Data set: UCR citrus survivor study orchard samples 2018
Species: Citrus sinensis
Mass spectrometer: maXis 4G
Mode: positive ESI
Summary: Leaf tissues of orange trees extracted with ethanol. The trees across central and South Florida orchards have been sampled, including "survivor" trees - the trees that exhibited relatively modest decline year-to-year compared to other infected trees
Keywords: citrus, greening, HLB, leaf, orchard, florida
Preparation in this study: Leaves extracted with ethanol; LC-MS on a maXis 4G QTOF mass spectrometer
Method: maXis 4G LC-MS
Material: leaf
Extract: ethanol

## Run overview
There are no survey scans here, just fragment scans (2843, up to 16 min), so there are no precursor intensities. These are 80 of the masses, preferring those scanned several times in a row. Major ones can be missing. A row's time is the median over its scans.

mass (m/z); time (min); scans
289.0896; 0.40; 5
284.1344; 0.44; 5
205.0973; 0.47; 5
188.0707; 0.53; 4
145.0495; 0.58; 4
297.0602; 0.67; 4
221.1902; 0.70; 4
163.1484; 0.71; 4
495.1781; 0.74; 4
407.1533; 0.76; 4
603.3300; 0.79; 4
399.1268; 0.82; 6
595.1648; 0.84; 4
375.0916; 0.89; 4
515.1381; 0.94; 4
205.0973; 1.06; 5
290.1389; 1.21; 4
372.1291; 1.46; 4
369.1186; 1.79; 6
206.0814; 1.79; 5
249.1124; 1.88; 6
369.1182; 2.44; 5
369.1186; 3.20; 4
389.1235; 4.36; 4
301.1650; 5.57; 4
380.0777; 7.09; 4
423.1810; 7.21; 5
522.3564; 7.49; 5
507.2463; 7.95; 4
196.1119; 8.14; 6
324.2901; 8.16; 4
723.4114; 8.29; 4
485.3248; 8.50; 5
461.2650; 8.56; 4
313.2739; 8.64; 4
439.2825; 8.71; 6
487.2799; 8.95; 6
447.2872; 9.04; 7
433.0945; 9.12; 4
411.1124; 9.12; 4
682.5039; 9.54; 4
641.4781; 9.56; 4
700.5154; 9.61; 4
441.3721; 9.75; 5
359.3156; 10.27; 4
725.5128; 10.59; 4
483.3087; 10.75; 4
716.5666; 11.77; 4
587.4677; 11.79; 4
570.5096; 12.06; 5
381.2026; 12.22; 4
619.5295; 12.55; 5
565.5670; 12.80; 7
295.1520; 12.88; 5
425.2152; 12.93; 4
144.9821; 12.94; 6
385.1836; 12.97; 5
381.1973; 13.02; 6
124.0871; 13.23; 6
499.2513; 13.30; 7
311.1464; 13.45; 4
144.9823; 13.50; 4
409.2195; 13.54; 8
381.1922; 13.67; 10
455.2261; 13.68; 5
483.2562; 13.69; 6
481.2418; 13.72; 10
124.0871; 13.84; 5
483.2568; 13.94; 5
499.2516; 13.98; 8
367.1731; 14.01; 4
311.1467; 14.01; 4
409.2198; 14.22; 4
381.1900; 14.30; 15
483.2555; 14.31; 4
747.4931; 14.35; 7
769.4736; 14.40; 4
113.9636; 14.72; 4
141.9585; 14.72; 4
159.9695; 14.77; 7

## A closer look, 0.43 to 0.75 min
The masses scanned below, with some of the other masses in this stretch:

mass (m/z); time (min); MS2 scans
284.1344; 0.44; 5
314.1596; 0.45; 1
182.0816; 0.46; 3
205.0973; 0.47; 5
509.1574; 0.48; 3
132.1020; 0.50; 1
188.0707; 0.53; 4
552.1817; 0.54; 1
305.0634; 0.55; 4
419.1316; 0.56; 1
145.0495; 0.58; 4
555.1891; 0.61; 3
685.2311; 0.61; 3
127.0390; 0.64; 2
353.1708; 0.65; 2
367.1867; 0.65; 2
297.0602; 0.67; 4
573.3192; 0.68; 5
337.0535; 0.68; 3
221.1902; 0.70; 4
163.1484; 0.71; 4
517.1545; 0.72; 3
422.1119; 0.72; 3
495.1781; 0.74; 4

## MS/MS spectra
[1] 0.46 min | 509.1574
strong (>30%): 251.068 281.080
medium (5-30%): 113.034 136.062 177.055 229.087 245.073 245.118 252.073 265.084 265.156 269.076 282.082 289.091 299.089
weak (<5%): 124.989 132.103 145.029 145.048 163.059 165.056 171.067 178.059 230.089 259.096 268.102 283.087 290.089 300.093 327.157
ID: Low-mass fragments fit 136.062 C5H6N5+, 113.034 C4H5N2O2+.

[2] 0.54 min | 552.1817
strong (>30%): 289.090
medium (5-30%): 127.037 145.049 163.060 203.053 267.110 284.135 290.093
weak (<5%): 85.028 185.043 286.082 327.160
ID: Not annotated.

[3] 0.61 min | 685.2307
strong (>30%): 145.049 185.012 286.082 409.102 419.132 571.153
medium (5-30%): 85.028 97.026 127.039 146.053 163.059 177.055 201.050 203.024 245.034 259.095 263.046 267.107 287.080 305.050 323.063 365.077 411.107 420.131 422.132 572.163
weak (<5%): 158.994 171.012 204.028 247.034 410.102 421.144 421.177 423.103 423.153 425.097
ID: Low-mass fragments fit 127.039 C6H7O3+, 85.028 C4H5O2+.

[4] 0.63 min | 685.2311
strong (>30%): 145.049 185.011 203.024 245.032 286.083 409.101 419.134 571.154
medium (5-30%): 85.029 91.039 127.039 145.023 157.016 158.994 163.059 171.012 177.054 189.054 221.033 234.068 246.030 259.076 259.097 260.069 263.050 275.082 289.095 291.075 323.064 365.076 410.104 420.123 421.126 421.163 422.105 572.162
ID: Low-mass fragments fit 91.039 C3H7O3+, 85.029 C4H5O2+.

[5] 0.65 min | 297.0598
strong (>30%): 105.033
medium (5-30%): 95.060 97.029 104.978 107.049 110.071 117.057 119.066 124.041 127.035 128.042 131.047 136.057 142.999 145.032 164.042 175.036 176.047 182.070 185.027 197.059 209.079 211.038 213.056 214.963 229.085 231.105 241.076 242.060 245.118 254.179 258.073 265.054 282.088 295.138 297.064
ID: Tentative composition C13H13O8+. A better scan would help confirm this.

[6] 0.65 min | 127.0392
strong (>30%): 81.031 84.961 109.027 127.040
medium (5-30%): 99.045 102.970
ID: Ion formula C6H7O3+; adduct and structure open. A better scan would help confirm this.

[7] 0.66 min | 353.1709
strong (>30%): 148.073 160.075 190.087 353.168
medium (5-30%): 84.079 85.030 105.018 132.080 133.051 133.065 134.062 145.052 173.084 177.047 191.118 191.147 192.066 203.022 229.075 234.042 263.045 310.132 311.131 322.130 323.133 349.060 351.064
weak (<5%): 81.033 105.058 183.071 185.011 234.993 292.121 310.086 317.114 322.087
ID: Losses from the precursor: C6H10O5 to 191.118. Low-mass fragments fit 105.018 C3H5O4+, 81.033 C5H5O+. Formula candidates: C17H25N2O6+, score 0.33.

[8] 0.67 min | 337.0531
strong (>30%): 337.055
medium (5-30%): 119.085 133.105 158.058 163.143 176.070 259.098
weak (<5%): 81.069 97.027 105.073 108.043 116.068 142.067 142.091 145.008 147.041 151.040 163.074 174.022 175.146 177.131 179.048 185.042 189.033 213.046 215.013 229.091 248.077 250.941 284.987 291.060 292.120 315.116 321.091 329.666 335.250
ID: Ion formula C13H14NaO9+; adduct and structure open. This ion alone may not settle the call.

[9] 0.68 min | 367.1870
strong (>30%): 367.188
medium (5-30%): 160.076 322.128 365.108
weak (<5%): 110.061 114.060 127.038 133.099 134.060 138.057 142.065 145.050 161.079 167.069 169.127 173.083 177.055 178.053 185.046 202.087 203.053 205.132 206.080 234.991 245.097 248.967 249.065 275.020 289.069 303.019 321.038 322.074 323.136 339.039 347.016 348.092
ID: Tentative composition C18H27N2O6+. Confidence 0.63.
Peaks:
- 367.188 = precursor
- 323.136 = C16H21NO6+•
- 322.128 = C16H20NO6+ (loss of C2H7N)
- 202.087 = C12H12NO2+
- 177.055 = C10H9O3+
- 167.069 = C9H11O3+
- 160.076 = C10H10NO+
- 145.050 = C6H9O4+
- 142.065 = C10H8N+
- 134.060 = C8H8NO+
Chance of each structure for C18H26N2O6 [M+H]+:
- 0.19 CN(C)CCc1c[nH]c2ccc(OC3OC(CO)C(O)C(O)C3O)cc12
- 0.05 COc1ccc2c(c1)c(CN(C)C)cn2C1OC(CO)C(O)C(O)C1O (in silico)
- 0.03 CN(C)CCc1cn(C2OC(CO)C(O)C(O)C2O)c2cccc(O)c12 (in silico)
- 0.73 other

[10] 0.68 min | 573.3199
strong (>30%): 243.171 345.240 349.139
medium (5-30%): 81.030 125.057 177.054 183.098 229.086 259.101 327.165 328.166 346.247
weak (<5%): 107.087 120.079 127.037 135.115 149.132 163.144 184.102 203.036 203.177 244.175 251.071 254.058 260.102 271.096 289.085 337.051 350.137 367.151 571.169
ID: Tentative composition C34H46NaO6+. Confidence 0.57.
Peaks:
- 349.139 = C20H22NaO4+
- 345.240 = C20H34NaO3+
- 251.071 = C16H11O3+
- 243.171 = C15H24NaO+
- 229.086 = C14H13O3+
- 183.098 = C8H16NaO3+
- 177.054 = C10H9O3+
- 125.057 = C5H10NaO2+
- 81.030 = C3H6NaO+

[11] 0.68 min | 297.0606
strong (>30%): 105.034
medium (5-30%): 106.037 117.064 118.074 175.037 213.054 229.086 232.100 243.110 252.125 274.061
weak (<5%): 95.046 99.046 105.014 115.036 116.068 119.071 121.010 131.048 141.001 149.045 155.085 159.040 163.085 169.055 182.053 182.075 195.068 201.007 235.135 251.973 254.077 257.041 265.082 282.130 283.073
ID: Tentative composition C13H13O8+. Confidence 0.60.
Peaks:
- 149.045 = C5H9O5+
- 105.034 = C7H5O+

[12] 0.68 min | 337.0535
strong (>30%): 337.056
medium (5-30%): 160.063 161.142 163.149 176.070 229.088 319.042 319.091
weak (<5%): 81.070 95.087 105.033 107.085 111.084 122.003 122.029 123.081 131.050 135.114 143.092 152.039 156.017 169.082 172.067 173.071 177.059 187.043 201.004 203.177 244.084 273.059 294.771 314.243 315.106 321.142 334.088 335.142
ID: Losses from the precursor: H2O to 319.042. Low-mass fragments fit 123.081 C8H11O+, 107.085 C8H11+, 81.070 C6H9+.

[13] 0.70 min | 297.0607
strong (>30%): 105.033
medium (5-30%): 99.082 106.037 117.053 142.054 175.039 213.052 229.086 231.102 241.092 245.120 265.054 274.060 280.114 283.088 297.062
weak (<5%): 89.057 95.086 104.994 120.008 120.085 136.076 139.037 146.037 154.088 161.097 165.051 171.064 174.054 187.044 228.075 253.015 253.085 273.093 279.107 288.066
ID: Tentative composition C13H13O8+. Confidence 0.51.
Peaks:
- 297.062 = precursor
- 175.039 = C10H7O3+
- 105.033 = C7H5O+

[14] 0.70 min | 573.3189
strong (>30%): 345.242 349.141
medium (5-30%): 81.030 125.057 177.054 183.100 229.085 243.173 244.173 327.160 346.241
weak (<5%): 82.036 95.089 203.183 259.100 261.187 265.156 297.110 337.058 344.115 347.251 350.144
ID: Tentative composition C34H46NaO6+. Confidence 0.57.
Peaks:
- 349.141 = C20H22NaO4+
- 327.160 = C20H23O4+
- 243.173 = C15H24NaO+
- 183.100 = C8H16NaO3+
- 125.057 = C5H10NaO2+
- 81.030 = C3H6NaO+

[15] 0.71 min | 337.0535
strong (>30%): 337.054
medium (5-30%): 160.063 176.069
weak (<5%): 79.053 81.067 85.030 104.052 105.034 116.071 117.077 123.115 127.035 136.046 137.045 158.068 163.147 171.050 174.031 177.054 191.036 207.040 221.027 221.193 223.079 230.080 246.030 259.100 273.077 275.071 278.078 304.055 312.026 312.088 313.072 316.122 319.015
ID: Tentative composition C13H14NaO9+. This ion alone may not settle the call.

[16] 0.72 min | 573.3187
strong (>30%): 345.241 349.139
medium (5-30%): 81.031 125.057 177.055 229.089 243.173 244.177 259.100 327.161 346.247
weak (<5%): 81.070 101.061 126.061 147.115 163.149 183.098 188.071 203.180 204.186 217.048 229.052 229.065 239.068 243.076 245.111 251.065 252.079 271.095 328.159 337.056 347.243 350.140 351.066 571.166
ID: Tentative composition C34H46NaO6+. Confidence 0.57.
Peaks:
- 349.139 = C20H22NaO4+
- 243.173 = C15H24NaO+
- 177.055 = C10H9O3+
- 125.057 = C5H10NaO2+
- 81.031 = C3H6NaO+

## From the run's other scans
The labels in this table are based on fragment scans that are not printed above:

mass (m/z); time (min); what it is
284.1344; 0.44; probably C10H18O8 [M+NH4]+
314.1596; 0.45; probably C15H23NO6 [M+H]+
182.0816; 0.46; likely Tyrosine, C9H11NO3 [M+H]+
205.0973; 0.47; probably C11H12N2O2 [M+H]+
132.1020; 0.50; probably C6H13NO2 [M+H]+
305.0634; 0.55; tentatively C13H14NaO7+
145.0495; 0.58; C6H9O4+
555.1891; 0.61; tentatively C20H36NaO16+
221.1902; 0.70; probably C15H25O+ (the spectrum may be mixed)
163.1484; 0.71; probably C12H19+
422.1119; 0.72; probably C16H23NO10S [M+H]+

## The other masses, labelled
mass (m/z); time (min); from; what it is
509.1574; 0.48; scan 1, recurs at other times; unknown (perhaps background, or a peak's tail)
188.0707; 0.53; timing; probably [M+H-NH3]+ of the molecule that gives 205.0973 (C11H12N2O2)
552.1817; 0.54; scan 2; unknown
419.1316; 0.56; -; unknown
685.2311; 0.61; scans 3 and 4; unknown
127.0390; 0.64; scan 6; probably C6H7O3+
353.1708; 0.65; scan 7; unknown
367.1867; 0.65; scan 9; tentatively C18H27N2O6+
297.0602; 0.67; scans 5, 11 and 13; tentatively C13H13O8+
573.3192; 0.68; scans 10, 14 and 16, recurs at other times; tentatively C34H46NaO6+ (perhaps background, or a peak's tail)
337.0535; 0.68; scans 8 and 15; probably C13H14NaO9+
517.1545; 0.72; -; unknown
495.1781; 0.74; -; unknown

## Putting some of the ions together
- At 0.47 min, 2 masses probably come from one molecule, C11H12N2O2: 205.0973 [M+H]+ and 188.0707 [M+H-NH3]+.